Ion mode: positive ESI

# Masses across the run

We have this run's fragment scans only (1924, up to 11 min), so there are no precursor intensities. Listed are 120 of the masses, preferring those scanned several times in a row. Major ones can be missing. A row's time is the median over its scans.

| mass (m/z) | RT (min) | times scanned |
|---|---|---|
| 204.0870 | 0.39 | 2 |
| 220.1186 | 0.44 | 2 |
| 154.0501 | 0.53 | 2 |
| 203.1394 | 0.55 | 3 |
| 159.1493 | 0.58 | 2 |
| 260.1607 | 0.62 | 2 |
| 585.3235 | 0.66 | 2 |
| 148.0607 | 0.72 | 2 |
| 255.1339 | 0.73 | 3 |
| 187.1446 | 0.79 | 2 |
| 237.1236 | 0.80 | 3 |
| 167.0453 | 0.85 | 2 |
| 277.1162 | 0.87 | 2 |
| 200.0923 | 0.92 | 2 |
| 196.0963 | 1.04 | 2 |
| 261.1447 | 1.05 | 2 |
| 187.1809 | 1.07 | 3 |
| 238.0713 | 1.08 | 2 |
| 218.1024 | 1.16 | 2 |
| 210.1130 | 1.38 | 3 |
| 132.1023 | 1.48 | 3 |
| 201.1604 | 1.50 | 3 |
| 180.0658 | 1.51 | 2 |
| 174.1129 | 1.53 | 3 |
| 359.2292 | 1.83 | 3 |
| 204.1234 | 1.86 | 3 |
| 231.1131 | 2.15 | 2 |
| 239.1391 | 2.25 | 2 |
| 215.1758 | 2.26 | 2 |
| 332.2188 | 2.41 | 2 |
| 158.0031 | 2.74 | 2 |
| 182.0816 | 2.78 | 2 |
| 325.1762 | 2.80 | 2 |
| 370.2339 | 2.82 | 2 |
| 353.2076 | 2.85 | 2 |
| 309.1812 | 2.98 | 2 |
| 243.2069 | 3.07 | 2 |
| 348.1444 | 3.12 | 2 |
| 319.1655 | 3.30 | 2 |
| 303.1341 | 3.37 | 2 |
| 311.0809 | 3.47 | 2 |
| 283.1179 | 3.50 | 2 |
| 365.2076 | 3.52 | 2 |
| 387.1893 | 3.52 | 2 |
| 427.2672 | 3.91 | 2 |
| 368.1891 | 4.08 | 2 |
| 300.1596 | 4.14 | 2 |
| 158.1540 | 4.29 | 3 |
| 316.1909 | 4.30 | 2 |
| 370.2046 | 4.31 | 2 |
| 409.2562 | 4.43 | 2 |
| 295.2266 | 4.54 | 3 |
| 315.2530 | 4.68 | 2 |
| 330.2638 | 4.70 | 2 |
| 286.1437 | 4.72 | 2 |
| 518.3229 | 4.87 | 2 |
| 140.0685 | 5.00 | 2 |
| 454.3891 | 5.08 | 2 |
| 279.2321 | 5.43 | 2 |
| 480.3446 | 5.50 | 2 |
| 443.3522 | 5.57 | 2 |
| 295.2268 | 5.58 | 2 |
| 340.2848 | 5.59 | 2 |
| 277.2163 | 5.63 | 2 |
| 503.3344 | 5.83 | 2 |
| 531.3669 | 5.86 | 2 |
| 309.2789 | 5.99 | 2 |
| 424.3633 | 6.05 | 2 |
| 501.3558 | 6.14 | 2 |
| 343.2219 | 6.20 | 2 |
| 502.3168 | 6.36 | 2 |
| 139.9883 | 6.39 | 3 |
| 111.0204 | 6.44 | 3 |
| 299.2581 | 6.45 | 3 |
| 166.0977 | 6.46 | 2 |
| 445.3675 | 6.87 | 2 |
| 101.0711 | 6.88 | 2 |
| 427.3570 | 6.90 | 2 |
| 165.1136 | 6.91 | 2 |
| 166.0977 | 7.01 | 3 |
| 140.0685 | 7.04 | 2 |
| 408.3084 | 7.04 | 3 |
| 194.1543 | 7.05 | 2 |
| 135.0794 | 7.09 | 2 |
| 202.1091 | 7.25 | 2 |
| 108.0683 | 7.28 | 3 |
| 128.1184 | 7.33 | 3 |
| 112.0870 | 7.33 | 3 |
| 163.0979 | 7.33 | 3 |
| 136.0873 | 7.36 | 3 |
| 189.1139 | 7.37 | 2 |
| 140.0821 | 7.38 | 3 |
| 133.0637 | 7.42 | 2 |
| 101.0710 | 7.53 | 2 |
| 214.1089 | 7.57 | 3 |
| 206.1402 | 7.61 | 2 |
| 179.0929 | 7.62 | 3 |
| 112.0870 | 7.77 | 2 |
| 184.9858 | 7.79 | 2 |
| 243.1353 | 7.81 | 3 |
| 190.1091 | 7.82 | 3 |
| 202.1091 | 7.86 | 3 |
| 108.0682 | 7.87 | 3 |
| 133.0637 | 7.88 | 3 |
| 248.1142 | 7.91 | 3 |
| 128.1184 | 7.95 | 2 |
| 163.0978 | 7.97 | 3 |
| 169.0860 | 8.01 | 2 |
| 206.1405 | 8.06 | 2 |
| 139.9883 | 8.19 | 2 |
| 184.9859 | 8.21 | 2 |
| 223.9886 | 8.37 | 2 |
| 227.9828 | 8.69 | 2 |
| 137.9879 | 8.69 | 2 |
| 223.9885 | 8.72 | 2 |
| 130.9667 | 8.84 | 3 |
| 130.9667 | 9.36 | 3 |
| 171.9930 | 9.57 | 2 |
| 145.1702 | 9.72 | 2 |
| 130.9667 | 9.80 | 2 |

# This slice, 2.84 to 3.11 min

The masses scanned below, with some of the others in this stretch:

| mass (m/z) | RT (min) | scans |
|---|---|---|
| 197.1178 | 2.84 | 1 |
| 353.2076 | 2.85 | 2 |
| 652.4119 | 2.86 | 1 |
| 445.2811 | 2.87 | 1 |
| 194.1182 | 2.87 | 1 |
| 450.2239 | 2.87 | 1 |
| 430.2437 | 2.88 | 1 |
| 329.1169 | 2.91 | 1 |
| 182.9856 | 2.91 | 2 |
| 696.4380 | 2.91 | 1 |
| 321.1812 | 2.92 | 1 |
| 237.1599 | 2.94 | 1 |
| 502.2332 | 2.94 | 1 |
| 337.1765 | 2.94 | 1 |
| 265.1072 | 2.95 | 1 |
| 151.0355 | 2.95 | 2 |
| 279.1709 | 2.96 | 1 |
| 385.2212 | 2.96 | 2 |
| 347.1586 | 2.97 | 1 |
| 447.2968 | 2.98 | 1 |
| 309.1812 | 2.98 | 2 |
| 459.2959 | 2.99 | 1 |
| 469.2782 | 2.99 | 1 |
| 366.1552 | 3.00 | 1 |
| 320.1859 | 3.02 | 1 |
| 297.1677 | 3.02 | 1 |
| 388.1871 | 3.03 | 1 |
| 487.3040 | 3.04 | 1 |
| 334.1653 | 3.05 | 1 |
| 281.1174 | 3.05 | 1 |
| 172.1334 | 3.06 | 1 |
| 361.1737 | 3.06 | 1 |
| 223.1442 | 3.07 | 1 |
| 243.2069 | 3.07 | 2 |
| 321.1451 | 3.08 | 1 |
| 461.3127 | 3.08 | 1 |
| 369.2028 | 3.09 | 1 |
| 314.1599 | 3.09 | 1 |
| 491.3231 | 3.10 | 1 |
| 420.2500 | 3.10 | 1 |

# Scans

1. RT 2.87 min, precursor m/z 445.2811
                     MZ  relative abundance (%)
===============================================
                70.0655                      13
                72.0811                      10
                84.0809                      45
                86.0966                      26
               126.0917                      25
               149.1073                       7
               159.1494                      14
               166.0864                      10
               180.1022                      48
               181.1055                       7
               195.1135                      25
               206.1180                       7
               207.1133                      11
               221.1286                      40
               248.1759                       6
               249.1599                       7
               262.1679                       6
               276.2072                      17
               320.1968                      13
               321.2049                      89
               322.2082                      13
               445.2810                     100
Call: Formula candidates: C24H37N4O4+ 0.31. Fragments with one fitting formula: 159.1494 C8H19N2O+, 149.1073 C9H13N2+, 126.0917 C7H12NO+, 86.0966 C5H12N+, 84.0809 C5H10N+, 72.0811 C4H10N+, 70.0655 C4H8N+.

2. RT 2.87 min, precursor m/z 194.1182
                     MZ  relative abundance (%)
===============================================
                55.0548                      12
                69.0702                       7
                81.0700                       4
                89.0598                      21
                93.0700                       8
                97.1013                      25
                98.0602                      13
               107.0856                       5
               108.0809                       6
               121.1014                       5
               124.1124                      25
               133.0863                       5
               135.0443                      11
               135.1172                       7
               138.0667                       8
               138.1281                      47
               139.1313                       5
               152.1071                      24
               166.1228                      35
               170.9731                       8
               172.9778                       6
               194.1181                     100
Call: Tentative composition C11H16NO2+. This scan alone may not settle the call.
Peaks:
  55.0548 = C4H7+
  69.0702 = C5H9+
  81.0700 = C6H9+
  93.0700 = C7H9+
  97.1013 = C7H13+ loss of C4H3NO2
  98.0602 = C5H8NO+ loss of C6H8O
  107.0856 = C8H11+ loss of C3H5NO2
  108.0809 = C7H10N+ loss of C4H6O2
  121.1014 = C9H13+ loss of C2H3NO2
  124.1124 = C8H14N+ loss of C3H2O2
  135.0443 = C8H7O2+ loss of C3H9N
  135.1172 = C10H15+ loss of CHNO2
  138.1281 = C9H16N+ loss of C2O2
  152.1071 = C9H14NO+ loss of C2H2O
  166.1228 = C10H16NO+ loss of CO
  194.1181 = C11H16NO2+ precursor

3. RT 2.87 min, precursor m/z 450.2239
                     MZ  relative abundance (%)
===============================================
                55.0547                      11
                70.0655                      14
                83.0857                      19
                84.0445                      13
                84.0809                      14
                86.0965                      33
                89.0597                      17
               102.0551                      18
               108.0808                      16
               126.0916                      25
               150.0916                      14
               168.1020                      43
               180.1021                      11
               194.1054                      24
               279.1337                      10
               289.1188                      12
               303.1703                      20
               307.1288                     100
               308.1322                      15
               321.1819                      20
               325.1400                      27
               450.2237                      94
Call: Formula candidates: C22H32N3O7+ 0.88. If right, neutral C22H31N3O7, [M+H]+. If C22H32N3O7+: fragment formulas: 325.1400 C15H21N2O6+, 321.1819 C17H25N2O4+, 307.1288 C15H19N2O5+, 303.1703 C17H23N2O3+, 289.1188 C15H17N2O4+, 279.1337 C14H19N2O4+, 180.1021 C10H14NO2+, 168.1020 C9H14NO2+, 150.0916 C9H12NO+, 126.0916 C7H12NO+, 108.0808 C7H10N+, 102.0551 C4H8NO2+, 89.0597 C4H9O2+, 86.0965 C5H12N+, 84.0809 C5H10N+, 84.0445 C4H6NO+, 83.0857 C6H11+, 70.0655 C4H8N+, 55.0547 C4H7+. Neutral losses: C5H7NO3 to 321.1819.

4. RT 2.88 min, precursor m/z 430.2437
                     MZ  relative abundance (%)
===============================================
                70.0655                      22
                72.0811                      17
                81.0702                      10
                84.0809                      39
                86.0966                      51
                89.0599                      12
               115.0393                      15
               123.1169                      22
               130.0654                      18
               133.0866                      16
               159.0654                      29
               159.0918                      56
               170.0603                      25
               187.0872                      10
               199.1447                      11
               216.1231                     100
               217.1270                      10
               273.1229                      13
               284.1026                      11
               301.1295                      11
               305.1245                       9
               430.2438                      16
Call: Likely COC(=O)CCC(=O)OCCN1C(C)(C)CC(OC(=O)CCC(=O)OC)CC1(C)C (C21H35NO8, [M+H]+). This scan alone may not settle the call.
Structure candidates for C21H35NO8 [M+H]+, most likely first:
  COC(=O)CCC(=O)OCCN1C(C)(C)CC(OC(=O)CCC(=O)OC)CC1(C)C, p=73%
  something else, p=27%
Peaks:
  70.0655 = C4H8N+
  72.0811 = C4H10N+
  81.0702 = C6H9+
  84.0809 = C5H10N+ tetrahydropyridinium (piperidine type)
  86.0966 = C5H12N+
  89.0599 = C4H9O2+
  115.0393 = C5H7O3+
  123.1169 = C9H15+
  130.0654 = C9H8N+
  133.0866 = C6H13O3+
  159.0654 = C7H11O4+
  170.0603 = C11H8NO+
  216.1231 = C10H18NO4+
  301.1295 = C14H21O7+
  305.1245 = C13H21O8+
  430.2438 = C21H36NO8+ precursor

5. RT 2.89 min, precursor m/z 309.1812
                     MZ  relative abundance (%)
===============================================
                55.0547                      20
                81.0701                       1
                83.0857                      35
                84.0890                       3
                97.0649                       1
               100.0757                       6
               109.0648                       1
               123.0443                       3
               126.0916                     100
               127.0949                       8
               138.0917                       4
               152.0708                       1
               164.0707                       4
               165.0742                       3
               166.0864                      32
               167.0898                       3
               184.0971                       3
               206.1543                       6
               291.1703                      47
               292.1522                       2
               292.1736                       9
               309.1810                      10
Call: Composition C16H25N2O4+; not identified further. This scan alone may not settle the call.
Peaks:
  55.0547 = C4H7+
  83.0857 = C6H11+
  100.0757 = C5H10NO+
  126.0916 = C7H12NO+
  138.0917 = C8H12NO+
  166.0864 = C9H12NO2+
  206.1543 = C13H20NO+
  291.1703 = C16H23N2O3+ loss of H2O
  309.1810 = C16H25N2O4+ precursor

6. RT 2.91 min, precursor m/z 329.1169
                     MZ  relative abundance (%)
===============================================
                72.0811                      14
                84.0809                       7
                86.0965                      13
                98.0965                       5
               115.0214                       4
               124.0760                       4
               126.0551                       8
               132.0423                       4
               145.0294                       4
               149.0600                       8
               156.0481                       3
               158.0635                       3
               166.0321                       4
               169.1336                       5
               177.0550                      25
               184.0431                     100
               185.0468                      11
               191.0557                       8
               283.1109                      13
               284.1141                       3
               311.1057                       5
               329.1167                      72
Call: Tentative composition C14H21N2O5S+.
Peaks:
  72.0811 = C4H10N+
  84.0809 = C5H10N+
  86.0965 = C5H12N+
  98.0965 = C6H12N+
  126.0551 = C6H8NO2+
  149.0600 = C9H9O2+
  169.1336 = C9H17N2O+
  177.0550 = C10H9O3+
  184.0431 = C8H10NO2S+
  283.1109 = C13H19N2O3S+ loss of CH2O2
  311.1057 = C14H19N2O4S+ loss of H2O
  329.1167 = C14H21N2O5S+ precursor

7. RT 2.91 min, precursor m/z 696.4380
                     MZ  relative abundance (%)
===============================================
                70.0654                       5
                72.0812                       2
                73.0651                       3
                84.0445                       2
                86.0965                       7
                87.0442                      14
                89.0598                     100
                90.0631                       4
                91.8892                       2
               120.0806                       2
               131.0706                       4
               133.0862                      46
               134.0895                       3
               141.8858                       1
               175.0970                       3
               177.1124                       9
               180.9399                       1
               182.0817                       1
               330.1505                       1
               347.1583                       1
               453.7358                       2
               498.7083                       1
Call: Likely HO-PEG15-OH, OCCOCCOCCOCCOCCOCCOCCOCCOCCOCCOCCOCCOCCOCCOCCO (C30H62O16, [M+NH4]+). Likely class: Organooxygen compounds.
Structure candidates for C30H62O16 [M+NH4]+, most likely first:
  HO-PEG15-OH, OCCOCCOCCOCCOCCOCCOCCOCCOCCOCCOCCOCCOCCOCCOCCO, p=86%
  something else, p=14%
Peaks:
  87.0442 = C4H7O2+
  89.0598 = C4H9O2+
  131.0706 = C6H11O3+
  133.0862 = C6H13O3+
  177.1124 = C8H17O4+

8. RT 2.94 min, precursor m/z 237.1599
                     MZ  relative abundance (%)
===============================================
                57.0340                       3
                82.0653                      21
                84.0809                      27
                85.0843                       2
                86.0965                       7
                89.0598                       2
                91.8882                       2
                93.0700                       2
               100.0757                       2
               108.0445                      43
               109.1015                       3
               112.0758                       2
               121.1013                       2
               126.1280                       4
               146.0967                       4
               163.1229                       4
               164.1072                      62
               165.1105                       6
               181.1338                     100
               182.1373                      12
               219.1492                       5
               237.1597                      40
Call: Likely formula C13H20N2O2 ([M+H]+, ion C13H21N2O2+).
Peaks:
  82.0653 = C5H8N+
  84.0809 = C5H10N+
  86.0965 = C5H12N+
  108.0445 = C6H6NO+
  126.1280 = C8H16N+
  164.1072 = C10H14NO+ loss of C3H7NO
  181.1338 = C10H17N2O+ loss of C3H4O
  219.1492 = C13H19N2O+ loss of H2O
  237.1597 = C13H21N2O2+ precursor

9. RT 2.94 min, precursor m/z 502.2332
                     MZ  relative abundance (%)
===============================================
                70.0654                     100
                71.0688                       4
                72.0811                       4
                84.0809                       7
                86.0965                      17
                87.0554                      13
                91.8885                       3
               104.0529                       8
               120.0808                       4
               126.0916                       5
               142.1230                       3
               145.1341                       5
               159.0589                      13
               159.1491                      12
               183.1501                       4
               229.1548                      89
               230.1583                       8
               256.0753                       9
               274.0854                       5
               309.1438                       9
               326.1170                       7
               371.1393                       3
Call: Likely formula C21H35N5O7S ([M+H]+, ion C21H36N5O7S+). Likely class: Polypeptides.
Peaks:
  70.0654 = C4H8N+
  72.0811 = C4H10N+
  84.0809 = C5H10N+
  86.0965 = C5H12N+
  87.0554 = C3H7N2O+
  104.0529 = C4H10NS+
  126.0916 = C7H12NO+
  145.1341 = C7H17N2O+
  159.0589 = C6H11N2OS+
  159.1491 = C8H19N2O+
  183.1501 = C10H19N2O+
  229.1548 = C11H21N2O3+
  274.0854 = C10H16N3O4S+
  326.1170 = C14H20N3O4S+

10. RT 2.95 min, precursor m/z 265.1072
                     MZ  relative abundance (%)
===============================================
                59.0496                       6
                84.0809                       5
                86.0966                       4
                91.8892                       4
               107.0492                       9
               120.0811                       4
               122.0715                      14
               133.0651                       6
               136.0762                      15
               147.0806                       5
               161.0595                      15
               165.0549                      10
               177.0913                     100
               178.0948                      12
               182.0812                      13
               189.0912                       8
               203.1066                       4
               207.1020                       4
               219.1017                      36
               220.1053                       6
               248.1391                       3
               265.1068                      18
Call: Composition C14H17O5+; not identified further.
Peaks:
  59.0496 = C3H7O+
  107.0492 = C7H7O+
  133.0651 = C9H9O+
  147.0806 = C10H11O+
  161.0595 = C10H9O2+
  165.0549 = C9H9O3+
  177.0913 = C11H13O2+ loss of C3H4O3
  189.0912 = C12H13O2+ loss of C2H4O3
  203.1066 = C13H15O2+ loss of CH2O3
  207.1020 = C12H15O3+ loss of C2H2O2
  219.1017 = C13H15O3+ loss of CH2O2
  265.1068 = C14H17O5+ precursor

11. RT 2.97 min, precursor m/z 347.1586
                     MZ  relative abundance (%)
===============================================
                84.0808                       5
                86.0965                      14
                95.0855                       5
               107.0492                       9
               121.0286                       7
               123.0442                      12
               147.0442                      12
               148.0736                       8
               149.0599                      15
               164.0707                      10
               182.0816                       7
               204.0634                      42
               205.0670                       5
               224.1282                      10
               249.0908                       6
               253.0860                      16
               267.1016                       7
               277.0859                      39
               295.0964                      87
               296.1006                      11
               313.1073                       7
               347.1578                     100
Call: Tentative composition C16H24N2NaO5+. This scan alone may not settle the call.

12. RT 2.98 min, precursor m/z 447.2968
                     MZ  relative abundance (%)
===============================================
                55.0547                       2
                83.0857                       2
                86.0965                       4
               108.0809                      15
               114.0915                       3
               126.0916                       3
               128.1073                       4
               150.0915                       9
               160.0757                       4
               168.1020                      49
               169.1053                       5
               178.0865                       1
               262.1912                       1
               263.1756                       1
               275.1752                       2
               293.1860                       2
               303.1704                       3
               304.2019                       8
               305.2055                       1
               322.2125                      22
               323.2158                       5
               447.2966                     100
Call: Tentative composition C24H39N4O4+.
Peaks:
  83.0857 = C6H11+
  86.0965 = C5H12N+
  108.0809 = C7H10N+
  114.0915 = C6H12NO+
  126.0916 = C7H12NO+
  128.1073 = C7H14NO+
  150.0915 = C9H12NO+
  160.0757 = C10H10NO+
  168.1020 = C9H14NO2+
  293.1860 = C16H25N2O3+
  303.1704 = C17H23N2O3+
  304.2019 = C17H26N3O2+
  322.2125 = C17H28N3O3+
  447.2966 = C24H39N4O4+ precursor

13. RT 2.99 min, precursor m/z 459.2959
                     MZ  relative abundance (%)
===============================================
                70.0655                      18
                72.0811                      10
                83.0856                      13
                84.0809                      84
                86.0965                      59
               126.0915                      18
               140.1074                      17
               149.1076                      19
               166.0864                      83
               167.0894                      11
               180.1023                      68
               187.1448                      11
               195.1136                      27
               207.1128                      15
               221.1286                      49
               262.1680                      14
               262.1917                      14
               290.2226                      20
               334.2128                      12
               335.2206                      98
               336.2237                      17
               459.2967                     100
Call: Fragments with one fitting formula: 149.1076 C9H13N2+, 140.1074 C8H14NO+, 126.0915 C7H12NO+, 86.0965 C5H12N+, 84.0809 C5H10N+, 83.0856 C6H11+, 72.0811 C4H10N+, 70.0655 C4H8N+.

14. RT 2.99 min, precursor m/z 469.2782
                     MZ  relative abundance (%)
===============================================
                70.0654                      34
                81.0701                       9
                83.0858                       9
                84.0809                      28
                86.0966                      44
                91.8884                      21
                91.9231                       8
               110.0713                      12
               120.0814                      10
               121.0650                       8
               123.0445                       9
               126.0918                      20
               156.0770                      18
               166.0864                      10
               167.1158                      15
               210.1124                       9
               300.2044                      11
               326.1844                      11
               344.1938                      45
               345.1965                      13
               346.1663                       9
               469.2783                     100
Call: Fragments with one fitting formula: 156.0770 C6H10N3O2+, 126.0918 C7H12NO+, 123.0445 C7H7O2+, 121.0650 C8H9O+, 120.0814 C8H10N+, 110.0713 C5H8N3+, 86.0966 C5H12N+, 84.0809 C5H10N+, 83.0858 C6H11+, 81.0701 C6H9+, 70.0654 C4H8N+.

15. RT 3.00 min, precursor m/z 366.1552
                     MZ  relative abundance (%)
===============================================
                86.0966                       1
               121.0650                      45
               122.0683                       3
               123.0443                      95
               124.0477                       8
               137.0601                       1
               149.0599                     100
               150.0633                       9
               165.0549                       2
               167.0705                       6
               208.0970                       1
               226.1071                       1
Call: Likely formula C18H20O7 ([M+NH4]+, ion C18H24NO7+).
Peaks:
  121.0650 = C8H9O+
  123.0443 = C7H7O2+
  149.0599 = C9H9O2+
  167.0705 = C9H11O3+

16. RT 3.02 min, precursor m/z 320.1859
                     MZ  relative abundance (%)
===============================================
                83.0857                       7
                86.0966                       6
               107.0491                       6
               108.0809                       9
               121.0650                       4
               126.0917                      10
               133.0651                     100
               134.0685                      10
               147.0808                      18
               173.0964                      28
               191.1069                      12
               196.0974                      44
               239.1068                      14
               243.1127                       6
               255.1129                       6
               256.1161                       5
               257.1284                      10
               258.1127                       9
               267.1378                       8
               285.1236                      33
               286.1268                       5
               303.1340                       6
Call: Composition C18H26NO4+; not identified further.
Peaks:
  83.0857 = C6H11+
  107.0491 = C7H7O+
  121.0650 = C8H9O+
  133.0651 = C9H9O+
  147.0808 = C10H11O+
  173.0964 = C12H13O+
  191.1069 = C12H15O2+
  196.0974 = C10H14NO3+
  239.1068 = C16H15O2+
  258.1127 = C15H16NO3+
  267.1378 = C18H19O2+ loss of 2 H2O + NH3

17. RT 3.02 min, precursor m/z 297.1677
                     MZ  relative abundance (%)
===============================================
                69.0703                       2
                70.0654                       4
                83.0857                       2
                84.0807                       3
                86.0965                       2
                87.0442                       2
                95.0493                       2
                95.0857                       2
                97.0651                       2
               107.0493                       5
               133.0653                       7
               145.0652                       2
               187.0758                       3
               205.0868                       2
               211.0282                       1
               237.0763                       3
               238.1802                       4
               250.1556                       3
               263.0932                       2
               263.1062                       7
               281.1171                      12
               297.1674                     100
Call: Fragments with one fitting formula: 97.0651 C6H9O+, 95.0857 C7H11+, 95.0493 C6H7O+, 87.0442 C4H7O2+, 86.0965 C5H12N+, 84.0807 C5H10N+, 83.0857 C6H11+, 70.0654 C4H8N+, 69.0703 C5H9+.

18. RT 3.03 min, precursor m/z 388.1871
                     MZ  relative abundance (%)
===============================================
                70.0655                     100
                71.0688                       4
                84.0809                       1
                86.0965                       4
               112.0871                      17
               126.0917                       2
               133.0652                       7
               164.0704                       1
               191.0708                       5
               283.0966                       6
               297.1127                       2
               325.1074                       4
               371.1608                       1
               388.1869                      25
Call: Formula C20H25N3O5 ([M+H]+), rings plus double bonds: 10. No structure assigned.
Peaks:
  70.0655 = C4H8N+
  86.0965 = C5H12N+
  112.0871 = C5H10N3+
  133.0652 = C9H9O+
  191.0708 = C11H11O3+
  283.0966 = C17H15O4+
  388.1869 = C20H26N3O5+ precursor

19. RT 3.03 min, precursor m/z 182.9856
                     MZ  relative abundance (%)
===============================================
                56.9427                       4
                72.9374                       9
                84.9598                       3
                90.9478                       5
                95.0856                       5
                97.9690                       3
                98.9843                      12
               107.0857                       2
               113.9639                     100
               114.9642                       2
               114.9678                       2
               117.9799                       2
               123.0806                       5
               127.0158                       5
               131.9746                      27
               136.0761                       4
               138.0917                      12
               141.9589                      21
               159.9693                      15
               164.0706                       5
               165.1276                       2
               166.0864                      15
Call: Reads as inorganic or metal-containing ion.

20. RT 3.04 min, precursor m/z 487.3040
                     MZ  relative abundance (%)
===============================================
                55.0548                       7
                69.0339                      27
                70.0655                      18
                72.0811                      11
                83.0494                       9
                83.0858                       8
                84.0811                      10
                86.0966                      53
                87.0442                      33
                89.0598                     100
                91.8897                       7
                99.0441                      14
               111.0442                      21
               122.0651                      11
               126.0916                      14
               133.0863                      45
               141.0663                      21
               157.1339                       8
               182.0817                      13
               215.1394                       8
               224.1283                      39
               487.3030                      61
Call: Fragments with one fitting formula: 157.1339 C8H17N2O+, 141.0663 C6H9N2O2+, 133.0863 C6H13O3+, 126.0916 C7H12NO+, 111.0442 C6H7O2+, 99.0441 C5H7O2+, 89.0598 C4H9O2+, 87.0442 C4H7O2+, 86.0966 C5H12N+, 84.0811 C5H10N+, 83.0858 C6H11+, 83.0494 C5H7O+, 72.0811 C4H10N+, 70.0655 C4H8N+, 69.0339 C4H5O+, 55.0548 C4H7+.

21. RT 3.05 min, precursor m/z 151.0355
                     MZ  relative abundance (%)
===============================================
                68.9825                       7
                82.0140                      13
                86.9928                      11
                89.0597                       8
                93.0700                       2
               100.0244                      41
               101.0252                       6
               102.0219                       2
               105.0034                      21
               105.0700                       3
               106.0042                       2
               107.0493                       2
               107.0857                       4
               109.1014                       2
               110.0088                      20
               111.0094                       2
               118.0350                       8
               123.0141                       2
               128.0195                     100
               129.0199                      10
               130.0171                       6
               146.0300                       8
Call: Reads as magnesium adduct ion (MgC5H7N2O2+).

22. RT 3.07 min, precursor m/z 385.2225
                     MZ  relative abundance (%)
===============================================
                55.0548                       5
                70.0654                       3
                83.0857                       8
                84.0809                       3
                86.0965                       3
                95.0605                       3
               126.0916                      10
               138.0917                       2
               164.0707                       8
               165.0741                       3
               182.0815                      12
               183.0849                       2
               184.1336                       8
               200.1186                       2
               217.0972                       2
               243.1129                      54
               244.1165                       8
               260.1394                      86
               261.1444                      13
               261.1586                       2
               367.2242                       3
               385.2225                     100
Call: Formula candidates: C21H29N4O3+ 0.35. Fragments with one fitting formula: 126.0916 C7H12NO+, 83.0857 C6H11+, 55.0548 C4H7+.

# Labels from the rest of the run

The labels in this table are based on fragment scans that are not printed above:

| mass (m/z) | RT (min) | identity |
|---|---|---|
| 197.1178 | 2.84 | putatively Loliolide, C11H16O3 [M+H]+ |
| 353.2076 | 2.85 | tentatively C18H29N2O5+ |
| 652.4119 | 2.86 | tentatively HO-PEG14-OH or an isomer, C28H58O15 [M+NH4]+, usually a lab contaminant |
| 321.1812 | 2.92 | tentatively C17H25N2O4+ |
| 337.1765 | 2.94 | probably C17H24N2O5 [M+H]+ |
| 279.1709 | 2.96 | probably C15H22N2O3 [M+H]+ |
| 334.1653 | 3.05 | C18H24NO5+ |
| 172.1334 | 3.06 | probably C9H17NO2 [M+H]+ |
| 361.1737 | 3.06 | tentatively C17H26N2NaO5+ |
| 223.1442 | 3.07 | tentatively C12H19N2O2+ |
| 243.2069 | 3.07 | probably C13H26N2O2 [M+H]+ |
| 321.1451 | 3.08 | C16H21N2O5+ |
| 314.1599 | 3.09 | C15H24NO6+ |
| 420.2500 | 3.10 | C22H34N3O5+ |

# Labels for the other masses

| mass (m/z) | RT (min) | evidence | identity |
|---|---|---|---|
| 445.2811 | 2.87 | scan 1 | unlabelled |
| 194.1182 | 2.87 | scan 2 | tentatively C11H16NO2+ |
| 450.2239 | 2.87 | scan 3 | unlabelled |
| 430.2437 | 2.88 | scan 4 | likely COC(=O)CCC(=O)OCCN1C(C)(C)CC(OC(=O)CCC(=O)OC)CC1(C)C, C21H35NO8 [M+H]+, usually a lab contaminant |
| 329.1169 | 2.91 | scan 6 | tentatively C14H21N2O5S+ |
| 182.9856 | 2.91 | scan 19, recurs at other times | probably an inorganic or metal-containing ion (perhaps background, or a peak's tail) |
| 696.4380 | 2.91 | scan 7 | likely HO-PEG15-OH, C30H62O16 [M+NH4]+, usually a lab contaminant |
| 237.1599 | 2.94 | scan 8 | probably C13H20N2O2 [M+H]+ |
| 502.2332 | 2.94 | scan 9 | probably C21H35N5O7S [M+H]+ |
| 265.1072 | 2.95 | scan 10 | C14H17O5+ |
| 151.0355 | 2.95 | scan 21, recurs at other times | probably a magnesium adduct ion (perhaps background, or a peak's tail) |
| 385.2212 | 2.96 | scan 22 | unlabelled |
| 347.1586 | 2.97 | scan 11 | tentatively C16H24N2NaO5+ |
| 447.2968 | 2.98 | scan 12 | tentatively C24H39N4O4+ |
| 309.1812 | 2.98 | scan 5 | probably C16H25N2O4+ |
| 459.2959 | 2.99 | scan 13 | unlabelled |
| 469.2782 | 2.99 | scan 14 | unlabelled |
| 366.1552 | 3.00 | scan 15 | probably C18H20O7 [M+NH4]+ |
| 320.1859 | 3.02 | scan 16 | C18H26NO4+ |
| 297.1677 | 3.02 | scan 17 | unlabelled |
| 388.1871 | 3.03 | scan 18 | probably C20H25N3O5 [M+H]+ |
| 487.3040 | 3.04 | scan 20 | unlabelled |
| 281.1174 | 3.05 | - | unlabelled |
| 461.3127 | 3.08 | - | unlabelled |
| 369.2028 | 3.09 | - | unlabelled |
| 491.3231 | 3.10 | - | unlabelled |